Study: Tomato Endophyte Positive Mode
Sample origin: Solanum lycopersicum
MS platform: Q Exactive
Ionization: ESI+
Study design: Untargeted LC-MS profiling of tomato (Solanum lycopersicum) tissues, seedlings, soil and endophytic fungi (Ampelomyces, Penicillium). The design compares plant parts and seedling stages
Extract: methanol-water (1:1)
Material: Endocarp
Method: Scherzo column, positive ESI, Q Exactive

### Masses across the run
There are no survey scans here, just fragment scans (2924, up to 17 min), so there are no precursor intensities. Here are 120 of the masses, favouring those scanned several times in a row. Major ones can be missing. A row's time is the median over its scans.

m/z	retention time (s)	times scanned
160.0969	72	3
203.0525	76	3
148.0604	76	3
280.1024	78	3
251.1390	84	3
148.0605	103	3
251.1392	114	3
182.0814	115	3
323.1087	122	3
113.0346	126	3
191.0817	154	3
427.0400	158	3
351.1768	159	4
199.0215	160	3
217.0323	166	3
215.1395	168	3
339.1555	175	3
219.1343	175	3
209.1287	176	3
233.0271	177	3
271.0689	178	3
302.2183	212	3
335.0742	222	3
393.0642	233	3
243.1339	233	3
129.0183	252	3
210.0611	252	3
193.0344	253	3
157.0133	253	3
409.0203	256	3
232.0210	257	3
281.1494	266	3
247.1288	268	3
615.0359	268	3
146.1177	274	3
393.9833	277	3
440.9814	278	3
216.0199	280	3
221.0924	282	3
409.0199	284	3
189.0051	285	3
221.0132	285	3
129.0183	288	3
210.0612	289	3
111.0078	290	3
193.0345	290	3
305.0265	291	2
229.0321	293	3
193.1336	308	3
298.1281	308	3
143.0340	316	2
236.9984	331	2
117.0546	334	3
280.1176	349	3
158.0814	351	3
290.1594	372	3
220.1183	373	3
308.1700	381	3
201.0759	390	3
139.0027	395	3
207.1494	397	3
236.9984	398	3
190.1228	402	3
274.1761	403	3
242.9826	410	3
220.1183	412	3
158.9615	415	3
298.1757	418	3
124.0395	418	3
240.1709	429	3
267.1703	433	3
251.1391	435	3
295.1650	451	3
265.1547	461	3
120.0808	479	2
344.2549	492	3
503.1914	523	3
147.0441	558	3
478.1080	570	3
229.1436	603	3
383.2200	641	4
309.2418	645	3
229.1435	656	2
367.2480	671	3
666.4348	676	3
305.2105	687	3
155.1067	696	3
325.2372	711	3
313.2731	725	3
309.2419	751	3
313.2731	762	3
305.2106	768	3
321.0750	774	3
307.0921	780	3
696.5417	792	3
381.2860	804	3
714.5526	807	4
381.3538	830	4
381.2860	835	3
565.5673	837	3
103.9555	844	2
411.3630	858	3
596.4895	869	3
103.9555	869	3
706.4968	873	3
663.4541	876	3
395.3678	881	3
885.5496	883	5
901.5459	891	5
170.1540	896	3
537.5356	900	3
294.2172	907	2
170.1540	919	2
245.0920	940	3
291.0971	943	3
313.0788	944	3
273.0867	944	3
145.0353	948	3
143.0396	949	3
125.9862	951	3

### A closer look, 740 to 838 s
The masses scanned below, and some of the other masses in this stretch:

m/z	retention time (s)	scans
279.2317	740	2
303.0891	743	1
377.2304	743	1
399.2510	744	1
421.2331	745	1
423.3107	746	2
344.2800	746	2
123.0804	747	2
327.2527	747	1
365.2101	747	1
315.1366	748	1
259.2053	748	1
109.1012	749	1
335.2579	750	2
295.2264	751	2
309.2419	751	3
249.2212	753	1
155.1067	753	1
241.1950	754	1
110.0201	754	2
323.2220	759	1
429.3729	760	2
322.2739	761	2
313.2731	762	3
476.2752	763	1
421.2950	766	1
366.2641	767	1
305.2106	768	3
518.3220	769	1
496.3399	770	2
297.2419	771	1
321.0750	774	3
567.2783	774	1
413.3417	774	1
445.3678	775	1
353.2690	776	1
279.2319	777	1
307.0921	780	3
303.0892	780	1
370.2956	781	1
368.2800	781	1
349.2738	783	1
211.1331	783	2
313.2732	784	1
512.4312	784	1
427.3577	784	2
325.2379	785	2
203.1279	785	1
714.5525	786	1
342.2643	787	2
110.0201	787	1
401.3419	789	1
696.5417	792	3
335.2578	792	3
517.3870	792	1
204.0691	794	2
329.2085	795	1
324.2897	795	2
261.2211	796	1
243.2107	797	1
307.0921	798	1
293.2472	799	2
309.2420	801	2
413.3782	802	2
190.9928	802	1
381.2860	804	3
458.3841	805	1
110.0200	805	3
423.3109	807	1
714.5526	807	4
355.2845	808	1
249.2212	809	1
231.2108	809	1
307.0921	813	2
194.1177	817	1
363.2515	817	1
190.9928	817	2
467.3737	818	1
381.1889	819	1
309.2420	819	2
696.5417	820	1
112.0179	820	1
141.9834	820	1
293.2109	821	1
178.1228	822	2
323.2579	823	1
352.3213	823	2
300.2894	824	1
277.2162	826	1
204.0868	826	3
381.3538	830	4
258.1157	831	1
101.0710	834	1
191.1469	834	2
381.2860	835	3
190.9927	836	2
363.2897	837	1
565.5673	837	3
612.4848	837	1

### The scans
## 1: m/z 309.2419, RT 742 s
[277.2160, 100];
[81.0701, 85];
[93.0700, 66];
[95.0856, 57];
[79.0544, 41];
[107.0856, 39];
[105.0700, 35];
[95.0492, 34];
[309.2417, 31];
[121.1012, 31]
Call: Likely the lipid FA 18:3;O methyl ester (C19H32O3, [M+H]+). Estimated probability 0.74.
Peak assignments: m/z 309.2417 C19H33O3+ precursor; m/z 277.2160 C18H29O2+; m/z 121.1012 C9H13+; m/z 107.0856 C8H11+; m/z 105.0700 C8H9+; m/z 95.0856 C7H11+; m/z 95.0492 C6H7O+; m/z 93.0700 C7H9+; m/z 81.0701 C6H9+; m/z 79.0544 C6H7+

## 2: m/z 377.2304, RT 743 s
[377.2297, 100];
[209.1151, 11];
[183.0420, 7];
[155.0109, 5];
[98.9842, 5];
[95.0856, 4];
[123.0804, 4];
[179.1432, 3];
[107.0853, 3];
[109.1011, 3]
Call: Tentative composition C20H34NaO5+. Estimated probability 0.82.
Peak assignments: m/z 377.2297 C20H34NaO5+ precursor; m/z 209.1151 C10H18NaO3+; m/z 179.1432 C12H19O+; m/z 123.0804 C8H11O+; m/z 109.1011 C8H13+; m/z 107.0853 C8H11+; m/z 95.0856 C7H11+

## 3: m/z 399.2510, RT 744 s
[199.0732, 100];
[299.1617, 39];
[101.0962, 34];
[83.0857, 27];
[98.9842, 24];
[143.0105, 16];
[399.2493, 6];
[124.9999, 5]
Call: C18H39O7P, seen as [M+H]+. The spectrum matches Tri(butoxyethyl)phosphate, CCCCOCCOP(=O)(OCCOCCCC)OCCOCCCC (MSI level 2). No standard was run, so an isomer is possible. Class: Organic acids and derivatives > Organic phosphoric acids and derivatives.
Peak assignments: m/z 399.2493 C18H40O7P+ precursor; m/z 299.1617 C12H28O6P+ from *OP(=O)(OCCOCCCC)OCCOCCCC; m/z 199.0732 C6H16O5P+; m/z 143.0105 C2H8O5P+; m/z 124.9999 C2H6O4P+; m/z 101.0962 C6H13O+ from *CCOCCCC; m/z 98.9842 H4O4P+; m/z 83.0857 C6H11+

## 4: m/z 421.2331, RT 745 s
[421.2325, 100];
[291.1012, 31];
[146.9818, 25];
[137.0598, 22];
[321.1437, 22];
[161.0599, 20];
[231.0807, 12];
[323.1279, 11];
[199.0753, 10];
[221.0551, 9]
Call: Appears at about the same time as scan 3, and the two masses fit one molecule, C18H39O7P, as [M+H]+ there and [M+Na]+ here. That would make the ion C18H39NaO7P+.
Peak assignments: m/z 421.2325 C18H39NaO7P+ precursor; m/z 321.1437 C12H27NaO6P+; m/z 221.0551 C6H15NaO5P+; m/z 161.0599 C10H9O2+; m/z 146.9818 C2H5NaO4P+; m/z 137.0598 C8H9O2+

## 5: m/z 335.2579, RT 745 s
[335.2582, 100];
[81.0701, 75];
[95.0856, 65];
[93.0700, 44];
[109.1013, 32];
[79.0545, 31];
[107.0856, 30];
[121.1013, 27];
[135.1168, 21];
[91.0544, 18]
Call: Tentatively the lipid MG 18:3 (C21H36O4, [M+H-H2O]+). Estimated probability 0.69.
Peak assignments: m/z 335.2582 C21H35O3+ precursor; m/z 135.1168 C10H15+; m/z 121.1013 C9H13+; m/z 109.1013 C8H13+; m/z 107.0856 C8H11+; m/z 95.0856 C7H11+; m/z 93.0700 C7H9+; m/z 91.0544 C7H7+; m/z 81.0701 C6H9+; m/z 79.0545 C6H7+

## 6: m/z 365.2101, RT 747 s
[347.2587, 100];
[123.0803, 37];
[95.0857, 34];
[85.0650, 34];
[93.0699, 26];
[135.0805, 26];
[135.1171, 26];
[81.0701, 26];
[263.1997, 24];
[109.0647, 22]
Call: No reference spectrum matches. No formula scored well. Small ions: 135.1171 C10H15+, 135.0805 C9H11O+, 109.0647 C7H9O+, 95.0857 C7H11+, 93.0699 C7H9+, 85.0650 C5H9O+, 81.0701 C6H9+.

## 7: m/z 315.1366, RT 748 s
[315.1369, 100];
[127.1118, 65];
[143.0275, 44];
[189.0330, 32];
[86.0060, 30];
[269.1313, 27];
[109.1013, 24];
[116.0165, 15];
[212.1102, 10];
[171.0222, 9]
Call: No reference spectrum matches. Formula candidates: C14H23N2O4S+ 0.75. The first would be C14H22N2O4S as [M+H]+. Assuming C14H23N2O4S+: fragment formulas: 269.1313 C13H21N2O2S+, 212.1102 C11H18NOS+, 189.0330 C6H9N2O3S+, 143.0275 C5H7N2OS+, 127.1118 C8H15O+, 116.0165 C4H6NOS+, 109.1013 C8H13+, 86.0060 C3H4NS+. Losses from the precursor: CH2O2 to 269.1313.

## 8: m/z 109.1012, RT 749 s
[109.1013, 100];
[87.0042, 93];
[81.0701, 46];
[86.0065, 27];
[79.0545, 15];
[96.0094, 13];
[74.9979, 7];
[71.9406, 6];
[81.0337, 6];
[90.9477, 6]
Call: The ion is C8H13+.

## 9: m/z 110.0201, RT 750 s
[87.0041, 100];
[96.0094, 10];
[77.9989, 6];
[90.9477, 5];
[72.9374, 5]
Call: Likely inorganic or metal-containing ion. Estimated probability 0.92.

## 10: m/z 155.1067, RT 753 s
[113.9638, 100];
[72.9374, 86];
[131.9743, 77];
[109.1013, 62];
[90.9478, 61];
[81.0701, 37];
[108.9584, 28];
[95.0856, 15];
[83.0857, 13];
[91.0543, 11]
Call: C9H15O2+; most likely C9H14O2 as [M+H]+. No structure assigned. Some main peaks are unassigned, so the spectrum may be mixed.

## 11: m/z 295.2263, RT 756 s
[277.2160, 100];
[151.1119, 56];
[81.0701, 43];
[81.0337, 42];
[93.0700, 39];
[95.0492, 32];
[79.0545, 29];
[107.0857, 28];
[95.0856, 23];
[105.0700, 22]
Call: Likely the lipid FA 18:3;O (C18H30O3, [M+H]+). Estimated probability 0.71.
Peak assignments: m/z 277.2160 C18H29O2+; m/z 151.1119 C10H15O+; m/z 107.0857 C8H11+; m/z 105.0700 C8H9+; m/z 95.0856 C7H11+; m/z 95.0492 C6H7O+; m/z 93.0700 C7H9+; m/z 81.0701 C6H9+; m/z 81.0337 C5H5O+; m/z 79.0545 C6H7+

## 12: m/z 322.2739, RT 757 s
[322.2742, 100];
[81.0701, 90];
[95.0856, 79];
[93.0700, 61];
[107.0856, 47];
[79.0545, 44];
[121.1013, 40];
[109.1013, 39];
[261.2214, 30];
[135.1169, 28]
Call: Tentatively the lipid NAE 18:3 (C20H35NO2, [M+H]+). Estimated probability 0.58.
Peak assignments: m/z 322.2742 C20H36NO2+ precursor; m/z 261.2214 C18H29O+; m/z 135.1169 C10H15+; m/z 121.1013 C9H13+; m/z 109.1013 C8H13+; m/z 107.0856 C8H11+; m/z 95.0856 C7H11+; m/z 93.0700 C7H9+; m/z 81.0701 C6H9+; m/z 79.0545 C6H7+

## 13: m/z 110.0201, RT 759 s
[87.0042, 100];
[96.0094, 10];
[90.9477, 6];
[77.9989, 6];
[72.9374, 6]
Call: Likely inorganic or metal-containing ion. Estimated probability 0.92.

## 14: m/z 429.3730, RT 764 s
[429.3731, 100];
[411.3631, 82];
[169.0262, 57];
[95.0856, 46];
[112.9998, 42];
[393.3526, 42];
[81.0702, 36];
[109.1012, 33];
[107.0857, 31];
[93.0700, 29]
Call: C29H49O2+; most likely C29H48O2 as [M+H]+. No structure assigned. Estimated probability 0.73. Likely class: Steroids and steroid derivatives.
Peak assignments: m/z 429.3731 C29H49O2+ precursor; m/z 411.3631 C29H47O+; m/z 393.3526 C29H45+; m/z 109.1012 C8H13+; m/z 107.0857 C8H11+; m/z 95.0856 C7H11+; m/z 93.0700 C7H9+; m/z 81.0702 C6H9+

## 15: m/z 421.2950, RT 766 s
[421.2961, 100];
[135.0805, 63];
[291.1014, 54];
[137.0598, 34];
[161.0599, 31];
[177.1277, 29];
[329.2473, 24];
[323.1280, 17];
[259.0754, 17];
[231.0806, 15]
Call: Tentative composition C25H41O5+. Estimated probability 0.70.
Peak assignments: m/z 421.2961 C25H41O5+ precursor; m/z 329.2473 C22H33O2+; m/z 177.1277 C12H17O+; m/z 161.0599 C10H9O2+; m/z 137.0598 C8H9O2+; m/z 135.0805 C9H11O+

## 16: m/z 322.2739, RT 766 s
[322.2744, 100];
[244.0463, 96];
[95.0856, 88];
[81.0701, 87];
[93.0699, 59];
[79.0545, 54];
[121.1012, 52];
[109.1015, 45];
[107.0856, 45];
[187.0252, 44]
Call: The ion is C20H36NO2+. Estimated probability 1.00.
Peak assignments: m/z 322.2744 C20H36NO2+ precursor; m/z 121.1012 C9H13+; m/z 109.1015 C8H13+; m/z 107.0856 C8H11+; m/z 95.0856 C7H11+; m/z 93.0699 C7H9+; m/z 81.0701 C6H9+; m/z 79.0545 C6H7+
Candidates for C20H35NO2 [M+H]+, with the chance of each: rosiptor, C=C1CCC2C(CN)C(C3(C)CCC(O)CC3CO)CCC12C, p=10%; C=C1CCC2C(CO)C(C3(C)CCC(O)CC3CN)CCC12C, p=6%; C=C1CCC2C(CO)C(C3(C)CCC(N)CC3CO)CCC12C, p=6%; CC1=CCC2C(CN)C(C3(C)CCC(O)CC3CO)CCC12C, p=3%; something else, p=75%

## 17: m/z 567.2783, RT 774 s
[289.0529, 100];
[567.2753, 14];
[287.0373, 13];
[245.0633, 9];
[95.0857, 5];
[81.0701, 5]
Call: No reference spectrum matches. Formula candidates: C27H44NaO11+ 0.58. The first would be C27H44O11 as [M+Na]+. Assuming C27H44NaO11+: fragments: 289.0529 C9H14NaO9+, 287.0373 C9H12NaO9+, 245.0633 C8H14NaO7+, 95.0857 C7H11+, 81.0701 C6H9+.

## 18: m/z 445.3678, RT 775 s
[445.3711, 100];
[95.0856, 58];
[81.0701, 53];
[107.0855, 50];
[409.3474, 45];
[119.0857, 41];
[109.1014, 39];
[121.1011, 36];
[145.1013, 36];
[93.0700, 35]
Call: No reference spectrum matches. Formula candidates: C29H49O3+ 0.87. Assuming C29H49O3+: assigned ions: 409.3474 C29H45O+, 145.1013 C11H13+, 121.1011 C9H13+, 119.0857 C9H11+, 109.1014 C8H13+, 107.0855 C8H11+, 95.0856 C7H11+, 93.0700 C7H9+, 81.0701 C6H9+. Losses from the precursor: 2 H2O to 409.3474.

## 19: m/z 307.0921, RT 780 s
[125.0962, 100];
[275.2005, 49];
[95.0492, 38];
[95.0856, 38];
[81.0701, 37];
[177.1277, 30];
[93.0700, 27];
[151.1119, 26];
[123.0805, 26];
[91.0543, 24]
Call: C14H15N2O6+; most likely C14H14N2O6 as [M+H]+. No structure assigned. This scan alone may not settle the call. Estimated probability 0.86.
Peak assignments: m/z 123.0805 C8H11O+; m/z 95.0856 C7H11+; m/z 95.0492 C6H7O+; m/z 93.0700 C7H9+; m/z 91.0543 C7H7+; m/z 81.0701 C6H9+

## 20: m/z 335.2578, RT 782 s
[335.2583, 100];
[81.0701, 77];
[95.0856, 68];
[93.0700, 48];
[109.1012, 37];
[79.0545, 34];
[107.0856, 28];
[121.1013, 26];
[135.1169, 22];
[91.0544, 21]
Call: Tentatively the lipid MG 18:3 (C21H36O4, [M+H-H2O]+). Estimated probability 0.69.
Peak assignments: m/z 335.2583 C21H35O3+ precursor; m/z 135.1169 C10H15+; m/z 121.1013 C9H13+; m/z 109.1012 C8H13+; m/z 107.0856 C8H11+; m/z 95.0856 C7H11+; m/z 93.0700 C7H9+; m/z 91.0544 C7H7+; m/z 81.0701 C6H9+; m/z 79.0545 C6H7+

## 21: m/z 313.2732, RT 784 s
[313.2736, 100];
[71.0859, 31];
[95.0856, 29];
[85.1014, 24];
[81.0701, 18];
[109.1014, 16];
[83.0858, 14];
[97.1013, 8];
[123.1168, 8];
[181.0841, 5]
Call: Likely the lipid MG 16:0 (C19H38O4, [M+H-H2O]+). Estimated probability 0.78.
Peak assignments: m/z 313.2736 C19H37O3+ precursor; m/z 123.1168 C9H15+; m/z 109.1014 C8H13+; m/z 97.1013 C7H13+; m/z 95.0856 C7H11+; m/z 85.1014 C6H13+; m/z 83.0858 C6H11+; m/z 81.0701 C6H9+; m/z 71.0859 C5H11+

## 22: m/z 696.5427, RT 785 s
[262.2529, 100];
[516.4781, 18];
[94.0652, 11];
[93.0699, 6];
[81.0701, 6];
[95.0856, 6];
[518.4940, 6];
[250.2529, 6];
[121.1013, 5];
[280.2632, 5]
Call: Tentatively the lipid HexCer 34:3;O2 (C40H73NO8, [M+H]+). Estimated probability 0.56.
Peak assignments: m/z 518.4940 C34H64NO2+; m/z 516.4781 C34H62NO2+; m/z 280.2632 C18H34NO+; m/z 262.2529 C18H32N+; m/z 250.2529 C17H32N+; m/z 121.1013 C9H13+; m/z 95.0856 C7H11+; m/z 94.0652 C6H8N+; m/z 93.0699 C7H9+; m/z 81.0701 C6H9+

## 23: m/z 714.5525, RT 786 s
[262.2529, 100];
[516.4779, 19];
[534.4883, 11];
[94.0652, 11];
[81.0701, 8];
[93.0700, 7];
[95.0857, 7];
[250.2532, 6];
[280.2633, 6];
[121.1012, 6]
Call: Tentatively the lipid HexCer 34:2;O3 (C40H75NO9, [M+H]+). Estimated probability 0.62.
Peak assignments: m/z 534.4883 C34H64NO3+; m/z 516.4779 C34H62NO2+; m/z 280.2633 C18H34NO+; m/z 262.2529 C18H32N+; m/z 250.2532 C17H32N+; m/z 121.1012 C9H13+; m/z 95.0857 C7H11+; m/z 94.0652 C6H8N+; m/z 93.0700 C7H9+; m/z 81.0701 C6H9+

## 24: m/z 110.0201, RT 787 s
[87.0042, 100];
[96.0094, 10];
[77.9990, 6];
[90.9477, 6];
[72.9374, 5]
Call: Likely inorganic or metal-containing ion. Estimated probability 0.92.

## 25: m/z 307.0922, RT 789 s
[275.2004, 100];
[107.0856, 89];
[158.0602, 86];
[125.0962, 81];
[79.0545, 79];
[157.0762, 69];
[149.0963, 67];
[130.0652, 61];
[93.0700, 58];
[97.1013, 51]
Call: C14H15N2O6+; most likely C14H14N2O6 as [M+H]+. No structure assigned. This scan alone may not settle the call. Estimated probability 0.86.
Peak assignments: m/z 158.0602 C10H8NO+; m/z 157.0762 C10H9N2+; m/z 149.0963 C10H13O+; m/z 130.0652 C9H8N+; m/z 107.0856 C8H11+; m/z 93.0700 C7H9+; m/z 79.0545 C6H7+

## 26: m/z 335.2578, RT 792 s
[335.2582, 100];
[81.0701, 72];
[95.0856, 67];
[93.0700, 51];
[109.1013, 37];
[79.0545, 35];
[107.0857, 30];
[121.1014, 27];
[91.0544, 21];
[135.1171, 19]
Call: Tentatively the lipid MG 18:3 (C21H36O4, [M+H-H2O]+). Estimated probability 0.69.
Peak assignments: m/z 335.2582 C21H35O3+ precursor; m/z 135.1171 C10H15+; m/z 121.1014 C9H13+; m/z 109.1013 C8H13+; m/z 107.0857 C8H11+; m/z 95.0856 C7H11+; m/z 93.0700 C7H9+; m/z 91.0544 C7H7+; m/z 81.0701 C6H9+; m/z 79.0545 C6H7+

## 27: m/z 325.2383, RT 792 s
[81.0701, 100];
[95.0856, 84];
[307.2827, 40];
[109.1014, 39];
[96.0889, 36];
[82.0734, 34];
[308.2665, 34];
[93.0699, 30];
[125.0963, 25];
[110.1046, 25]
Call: C19H33O4+; most likely C19H32O4 as [M+H]+. No structure assigned. This scan alone may not settle the call. Estimated probability 0.84.
Peak assignments: m/z 125.0963 C8H13O+; m/z 109.1014 C8H13+; m/z 95.0856 C7H11+; m/z 93.0699 C7H9+; m/z 81.0701 C6H9+

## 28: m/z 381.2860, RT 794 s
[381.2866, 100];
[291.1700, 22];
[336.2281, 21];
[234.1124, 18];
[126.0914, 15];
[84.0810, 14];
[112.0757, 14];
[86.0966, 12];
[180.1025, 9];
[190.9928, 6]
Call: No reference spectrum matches. Formula candidates: C20H37N4O3+ 0.09. Losses from the precursor: C2H7N to 336.2281. Small ions: 126.0914 C7H12NO+, 112.0757 C6H10NO+, 86.0966 C5H12N+, 84.0810 C5H10N+. Possible markers: 86.0966 (leucine or isoleucine immonium), 84.0810 (lysine or pipecolate immonium).

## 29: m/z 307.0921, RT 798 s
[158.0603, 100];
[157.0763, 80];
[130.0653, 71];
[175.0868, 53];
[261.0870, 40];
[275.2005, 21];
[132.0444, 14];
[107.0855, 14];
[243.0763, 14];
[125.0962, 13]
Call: C14H15N2O6+; most likely C14H14N2O6 as [M+H]+. No structure assigned. This scan alone may not settle the call. Estimated probability 0.78.
Peak assignments: m/z 261.0870 C13H13N2O4+; m/z 243.0763 C13H11N2O3+; m/z 175.0868 C10H11N2O+; m/z 158.0603 C10H8NO+; m/z 157.0763 C10H9N2+; m/z 132.0444 C8H6NO+; m/z 130.0653 C9H8N+; m/z 107.0855 C8H11+

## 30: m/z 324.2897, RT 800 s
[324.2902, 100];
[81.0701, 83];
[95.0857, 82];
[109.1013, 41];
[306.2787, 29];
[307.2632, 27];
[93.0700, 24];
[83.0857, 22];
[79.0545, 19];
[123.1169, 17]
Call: C20H38NO2+; most likely C20H37NO2 as [M+H]+. No structure assigned. Estimated probability 0.97.
Peak assignments: m/z 324.2902 C20H38NO2+ precursor; m/z 307.2632 C20H35O2+; m/z 306.2787 C20H36NO+; m/z 123.1169 C9H15+; m/z 109.1013 C8H13+; m/z 95.0857 C7H11+; m/z 93.0700 C7H9+; m/z 83.0857 C6H11+; m/z 81.0701 C6H9+; m/z 79.0545 C6H7+

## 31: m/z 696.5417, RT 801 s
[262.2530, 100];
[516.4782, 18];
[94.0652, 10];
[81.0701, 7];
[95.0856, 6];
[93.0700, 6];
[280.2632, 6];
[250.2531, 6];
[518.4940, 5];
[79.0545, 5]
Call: Tentatively the lipid HexCer 34:3;O2 (C40H73NO8, [M+H]+). Estimated probability 0.56.
Peak assignments: m/z 518.4940 C34H64NO2+; m/z 516.4782 C34H62NO2+; m/z 280.2632 C18H34NO+; m/z 262.2530 C18H32N+; m/z 250.2531 C17H32N+; m/z 95.0856 C7H11+; m/z 94.0652 C6H8N+; m/z 93.0700 C7H9+; m/z 81.0701 C6H9+; m/z 79.0545 C6H7+

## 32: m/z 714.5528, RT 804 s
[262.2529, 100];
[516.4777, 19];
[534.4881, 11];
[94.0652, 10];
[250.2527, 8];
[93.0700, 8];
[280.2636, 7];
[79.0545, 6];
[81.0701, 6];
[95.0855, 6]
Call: Tentatively the lipid HexCer 34:2;O3 (C40H75NO9, [M+H]+). Estimated probability 0.62.
Peak assignments: m/z 534.4881 C34H64NO3+; m/z 516.4777 C34H62NO2+; m/z 280.2636 C18H34NO+; m/z 262.2529 C18H32N+; m/z 250.2527 C17H32N+; m/z 95.0855 C7H11+; m/z 94.0652 C6H8N+; m/z 93.0700 C7H9+; m/z 81.0701 C6H9+; m/z 79.0545 C6H7+

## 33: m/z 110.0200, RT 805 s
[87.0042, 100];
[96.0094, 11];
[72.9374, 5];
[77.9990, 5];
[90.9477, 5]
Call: Likely inorganic or metal-containing ion. Estimated probability 0.92.

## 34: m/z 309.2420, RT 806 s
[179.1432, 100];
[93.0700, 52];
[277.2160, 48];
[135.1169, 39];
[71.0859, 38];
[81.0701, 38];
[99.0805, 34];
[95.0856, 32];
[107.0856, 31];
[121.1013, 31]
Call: Tentatively the lipid FA 18:3;O methyl ester (C19H32O3, [M+H]+). Estimated probability 0.65.
Peak assignments: m/z 277.2160 C18H29O2+; m/z 179.1432 C12H19O+; m/z 135.1169 C10H15+; m/z 121.1013 C9H13+; m/z 107.0856 C8H11+; m/z 99.0805 C6H11O+; m/z 95.0856 C7H11+; m/z 93.0700 C7H9+; m/z 81.0701 C6H9+; m/z 71.0859 C5H11+

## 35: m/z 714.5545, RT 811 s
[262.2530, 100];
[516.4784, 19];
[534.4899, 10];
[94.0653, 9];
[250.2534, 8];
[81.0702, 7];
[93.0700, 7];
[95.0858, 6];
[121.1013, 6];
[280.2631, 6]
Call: Tentatively the lipid HexCer 34:2;O3 (C40H75NO9, [M+H]+). Estimated probability 0.62.
Peak assignments: m/z 534.4899 C34H64NO3+; m/z 516.4784 C34H62NO2+; m/z 280.2631 C18H34NO+; m/z 262.2530 C18H32N+; m/z 250.2534 C17H32N+; m/z 121.1013 C9H13+; m/z 95.0858 C7H11+; m/z 94.0653 C6H8N+; m/z 93.0700 C7H9+; m/z 81.0702 C6H9+

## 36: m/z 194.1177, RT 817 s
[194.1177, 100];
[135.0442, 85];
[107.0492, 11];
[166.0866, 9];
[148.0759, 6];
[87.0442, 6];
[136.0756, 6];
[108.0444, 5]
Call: C11H16NO2+; most likely C11H15NO2 as [M+H]+. No structure assigned. Estimated probability 0.84.
Peak assignments: m/z 194.1177 C11H16NO2+ precursor; m/z 166.0866 C9H12NO2+; m/z 148.0759 C9H10NO+; m/z 136.0756 C8H10NO+; m/z 135.0442 C8H7O2+; m/z 108.0444 C6H6NO+; m/z 107.0492 C7H7O+; m/z 87.0442 C4H7O2+
Candidates for C11H15NO2 [M+H]+, with the chance of each: 2-phenyl-2-(propylamino)acetic acid, CCCNC(C(=O)O)c1ccccc1, p=7%; 2-phenyl-2-(trimethylazaniumyl)acetate, C[N+](C)(C)C(C(=O)[O-])c1ccccc1, p=7%; something else, p=86%

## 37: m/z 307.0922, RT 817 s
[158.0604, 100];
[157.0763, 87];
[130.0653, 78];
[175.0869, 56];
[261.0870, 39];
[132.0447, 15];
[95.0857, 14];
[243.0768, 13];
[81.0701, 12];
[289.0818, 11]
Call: C14H15N2O6+; most likely C14H14N2O6 as [M+H]+. No structure assigned. Estimated probability 0.95.
Peak assignments: m/z 289.0818 C14H13N2O5+; m/z 261.0870 C13H13N2O4+; m/z 243.0768 C13H11N2O3+; m/z 175.0869 C10H11N2O+; m/z 158.0604 C10H8NO+; m/z 157.0763 C10H9N2+; m/z 132.0447 C8H6NO+; m/z 130.0653 C9H8N+; m/z 95.0857 C7H11+; m/z 81.0701 C6H9+

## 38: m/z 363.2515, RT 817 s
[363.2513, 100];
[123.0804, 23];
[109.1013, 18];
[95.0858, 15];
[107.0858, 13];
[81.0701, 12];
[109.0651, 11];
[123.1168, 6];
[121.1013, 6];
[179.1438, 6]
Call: Tentative composition C20H36NaO4+. Estimated probability 0.70.
Peak assignments: m/z 363.2513 C20H36NaO4+ precursor; m/z 179.1438 C12H19O+; m/z 123.1168 C9H15+; m/z 123.0804 C8H11O+; m/z 121.1013 C9H13+; m/z 109.1013 C8H13+; m/z 109.0651 C7H9O+; m/z 107.0858 C8H11+; m/z 95.0858 C7H11+; m/z 81.0701 C6H9+

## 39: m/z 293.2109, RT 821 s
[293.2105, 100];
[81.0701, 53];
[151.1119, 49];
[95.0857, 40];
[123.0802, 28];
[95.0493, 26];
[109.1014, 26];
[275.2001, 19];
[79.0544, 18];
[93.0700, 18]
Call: The ion is C18H29O3+. Estimated probability 1.00.
Peak assignments: m/z 293.2105 C18H29O3+ precursor; m/z 275.2001 C18H27O2+; m/z 151.1119 C10H15O+; m/z 123.0802 C8H11O+; m/z 109.1014 C8H13+; m/z 95.0857 C7H11+; m/z 95.0493 C6H7O+; m/z 93.0700 C7H9+; m/z 81.0701 C6H9+; m/z 79.0544 C6H7+

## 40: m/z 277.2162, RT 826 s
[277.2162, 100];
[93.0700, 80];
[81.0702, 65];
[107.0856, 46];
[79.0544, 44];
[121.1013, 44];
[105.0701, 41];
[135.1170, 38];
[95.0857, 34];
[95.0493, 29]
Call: The ion is C18H29O2+. Estimated probability 1.00.
Peak assignments: m/z 277.2162 C18H29O2+ precursor; m/z 135.1170 C10H15+; m/z 121.1013 C9H13+; m/z 107.0856 C8H11+; m/z 105.0701 C8H9+; m/z 95.0857 C7H11+; m/z 95.0493 C6H7O+; m/z 93.0700 C7H9+; m/z 81.0702 C6H9+; m/z 79.0544 C6H7+

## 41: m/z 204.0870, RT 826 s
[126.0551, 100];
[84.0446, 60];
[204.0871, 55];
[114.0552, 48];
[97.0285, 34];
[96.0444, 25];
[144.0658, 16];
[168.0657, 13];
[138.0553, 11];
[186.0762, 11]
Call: The ion is C8H14NO5+. Estimated probability 1.00. Likely class: Organooxygen compounds.
Peak assignments: m/z 204.0871 C8H14NO5+ precursor; m/z 186.0762 C8H12NO4+; m/z 168.0657 C8H10NO3+; m/z 144.0658 C6H10NO3+; m/z 138.0553 C7H8NO2+; m/z 126.0551 C6H8NO2+; m/z 114.0552 C5H8NO2+; m/z 97.0285 C5H5O2+; m/z 96.0444 C5H6NO+; m/z 84.0446 C4H6NO+

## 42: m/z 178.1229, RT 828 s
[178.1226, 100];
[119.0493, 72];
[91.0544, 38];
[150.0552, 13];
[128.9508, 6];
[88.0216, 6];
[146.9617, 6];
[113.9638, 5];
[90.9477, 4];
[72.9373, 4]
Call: The ion is C11H16NO+. Estimated probability 1.00.
Peak assignments: m/z 178.1226 C11H16NO+ precursor; m/z 119.0493 C8H7O+; m/z 91.0544 C7H7+
Candidates for C11H16NO [M]+, with the chance of each: [(E)-2-(4-hydroxyphenyl)ethenyl]-trimethylazanium, C[N+](C)(C)C=Cc1ccc(O)cc1, p=12%; trimethyl(phenacyl)azanium, C[N+](C)(C)CC(=O)c1ccccc1, p=10%; trimethyl-(4-methylbenzoyl)azanium, Cc1ccc(C(=O)[N+](C)(C)C)cc1, p=6%; (2-formylphenyl)methyl-trimethylazanium, C[N+](C)(C)Cc1ccccc1C=O, p=5%; something else, p=67%

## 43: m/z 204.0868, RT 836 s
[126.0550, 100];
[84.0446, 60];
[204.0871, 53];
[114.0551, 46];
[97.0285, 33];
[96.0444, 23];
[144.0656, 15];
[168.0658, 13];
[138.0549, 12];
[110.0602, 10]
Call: The ion is C8H14NO5+. Estimated probability 1.00. Likely class: Organooxygen compounds.
Peak assignments: m/z 204.0871 C8H14NO5+ precursor; m/z 168.0658 C8H10NO3+; m/z 144.0656 C6H10NO3+; m/z 138.0549 C7H8NO2+; m/z 126.0550 C6H8NO2+; m/z 114.0551 C5H8NO2+; m/z 110.0602 C6H8NO+; m/z 97.0285 C5H5O2+; m/z 96.0444 C5H6NO+; m/z 84.0446 C4H6NO+

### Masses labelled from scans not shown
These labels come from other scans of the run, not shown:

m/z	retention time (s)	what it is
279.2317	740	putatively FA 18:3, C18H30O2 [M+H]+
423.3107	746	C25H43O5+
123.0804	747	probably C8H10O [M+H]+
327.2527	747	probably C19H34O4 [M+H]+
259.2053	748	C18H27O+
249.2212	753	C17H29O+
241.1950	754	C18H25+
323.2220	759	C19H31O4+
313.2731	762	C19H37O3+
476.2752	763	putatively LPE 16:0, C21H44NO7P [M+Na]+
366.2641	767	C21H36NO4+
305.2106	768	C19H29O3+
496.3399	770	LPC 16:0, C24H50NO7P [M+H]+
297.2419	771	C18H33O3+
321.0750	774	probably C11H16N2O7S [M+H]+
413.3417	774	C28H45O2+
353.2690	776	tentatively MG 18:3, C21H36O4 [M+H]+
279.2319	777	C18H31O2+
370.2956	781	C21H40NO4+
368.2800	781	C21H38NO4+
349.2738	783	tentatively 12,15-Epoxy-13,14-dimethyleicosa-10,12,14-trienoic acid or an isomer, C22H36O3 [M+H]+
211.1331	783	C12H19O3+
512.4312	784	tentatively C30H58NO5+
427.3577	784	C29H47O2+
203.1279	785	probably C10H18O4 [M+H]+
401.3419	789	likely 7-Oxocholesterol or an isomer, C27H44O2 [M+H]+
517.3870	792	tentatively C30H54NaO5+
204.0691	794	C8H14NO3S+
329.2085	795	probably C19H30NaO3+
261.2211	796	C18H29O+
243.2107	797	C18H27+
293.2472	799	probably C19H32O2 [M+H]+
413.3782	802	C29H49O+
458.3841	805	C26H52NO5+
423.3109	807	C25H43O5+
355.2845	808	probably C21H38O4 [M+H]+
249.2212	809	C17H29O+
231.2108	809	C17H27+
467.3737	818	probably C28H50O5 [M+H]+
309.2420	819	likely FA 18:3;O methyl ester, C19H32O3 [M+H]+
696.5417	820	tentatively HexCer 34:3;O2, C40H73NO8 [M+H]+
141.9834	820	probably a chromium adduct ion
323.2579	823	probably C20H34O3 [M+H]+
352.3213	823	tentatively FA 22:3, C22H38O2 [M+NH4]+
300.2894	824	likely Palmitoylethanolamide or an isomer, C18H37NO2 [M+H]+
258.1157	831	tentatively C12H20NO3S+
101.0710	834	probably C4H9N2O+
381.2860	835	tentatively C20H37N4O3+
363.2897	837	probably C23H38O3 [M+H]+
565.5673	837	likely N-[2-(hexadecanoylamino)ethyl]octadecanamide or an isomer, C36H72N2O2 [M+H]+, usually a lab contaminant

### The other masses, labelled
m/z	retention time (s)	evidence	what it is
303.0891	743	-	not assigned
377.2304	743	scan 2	tentatively C20H34NaO5+
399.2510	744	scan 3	putatively Tri(butoxyethyl)phosphate, C18H39O7P [M+H]+, usually a lab contaminant
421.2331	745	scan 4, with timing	probably [M+Na]+ of the molecule that gives 399.2510 (putatively Tri(butoxyethyl)phosphate), usually a lab contaminant
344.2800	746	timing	probably [M+NH4]+ of the molecule that gives 327.2527 (C19H34O4)
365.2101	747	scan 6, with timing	probably [M+K]+ of the molecule that gives 327.2527 (C19H34O4)
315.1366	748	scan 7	not assigned
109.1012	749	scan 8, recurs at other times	probably C8H13+ (perhaps background, or a peak's tail)
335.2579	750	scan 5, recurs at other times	tentatively MG 18:3, C21H36O4 [M+H-H2O]+ (perhaps background, or a peak's tail)
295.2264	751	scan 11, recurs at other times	likely FA 18:3;O, C18H30O3 [M+H]+ (perhaps background, or a peak's tail)
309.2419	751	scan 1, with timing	likely FA 18:3;O methyl ester, C19H32O3 [M+H]+, though it may just be [M+H-H2O]+ of the molecule that gives 327.2527 (C19H34O4)
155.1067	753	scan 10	probably C9H14O2 [M+H]+ (the spectrum may be mixed)
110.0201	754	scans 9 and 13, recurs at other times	probably an inorganic or metal-containing ion (perhaps background, or a peak's tail)
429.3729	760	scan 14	probably C29H48O2 [M+H]+
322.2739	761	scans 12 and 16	tentatively NAE 18:3, C20H35NO2 [M+H]+
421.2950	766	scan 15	tentatively C25H41O5+
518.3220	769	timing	probably [M+Na]+ of the molecule that gives 496.3399 (LPC 16:0)
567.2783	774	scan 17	not assigned
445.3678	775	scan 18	not assigned
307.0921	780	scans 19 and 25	probably C14H14N2O6 [M+H]+
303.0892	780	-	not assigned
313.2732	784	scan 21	likely MG 16:0, C19H38O4 [M+H-H2O]+
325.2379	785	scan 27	probably C19H32O4 [M+H]+
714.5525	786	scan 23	tentatively HexCer 34:2;O3, C40H75NO9 [M+H]+
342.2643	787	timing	probably [M+NH4]+ of the molecule that gives 325.2379 (C19H32O4)
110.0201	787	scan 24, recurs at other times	probably an inorganic or metal-containing ion (perhaps background, or a peak's tail)
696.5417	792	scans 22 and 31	tentatively HexCer 34:3;O2, C40H73NO8 [M+H]+
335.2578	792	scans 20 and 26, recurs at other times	tentatively MG 18:3, C21H36O4 [M+H-H2O]+ (perhaps background, or a peak's tail)
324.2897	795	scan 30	probably C20H37NO2 [M+H]+
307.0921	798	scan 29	probably C14H14N2O6 [M+H]+
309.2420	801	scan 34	tentatively FA 18:3;O methyl ester, C19H32O3 [M+H]+
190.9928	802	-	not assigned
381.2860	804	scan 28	not assigned
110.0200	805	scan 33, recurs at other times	probably an inorganic or metal-containing ion (perhaps background, or a peak's tail)
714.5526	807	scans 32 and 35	tentatively HexCer 34:2;O3, C40H75NO9 [M+H]+
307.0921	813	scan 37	probably C14H14N2O6 [M+H]+
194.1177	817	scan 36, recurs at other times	probably C11H15NO2 [M+H]+ (perhaps background, or a peak's tail)
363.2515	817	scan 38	tentatively C20H36NaO4+
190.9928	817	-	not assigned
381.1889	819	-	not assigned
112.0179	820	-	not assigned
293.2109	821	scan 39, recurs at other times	C18H29O3+ (perhaps background, or a peak's tail)
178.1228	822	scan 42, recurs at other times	C11H16NO+ (perhaps background, or a peak's tail)
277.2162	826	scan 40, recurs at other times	C18H29O2+ (perhaps background, or a peak's tail)
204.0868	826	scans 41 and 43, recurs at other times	C8H14NO5+ (perhaps background, or a peak's tail)
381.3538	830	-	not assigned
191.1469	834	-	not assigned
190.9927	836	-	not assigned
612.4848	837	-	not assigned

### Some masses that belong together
- At 744 s, 2 masses probably come from one molecule, putatively Tri(butoxyethyl)phosphate (C18H39O7P), usually a lab contaminant: 399.2510 [M+H]+ and 421.2331 [M+Na]+.
- At 747 s, 3 masses probably come from one molecule, C19H34O4: 327.2527 [M+H]+, 344.2800 [M+NH4]+ and 365.2101 [M+K]+.
- At 770 s, 2 masses probably come from one molecule, LPC 16:0 (C24H50NO7P): 496.3399 [M+H]+ and 518.3220 [M+Na]+.
- At 785 s, 2 masses probably come from one molecule, C19H32O4: 325.2379 [M+H]+ and 342.2643 [M+NH4]+.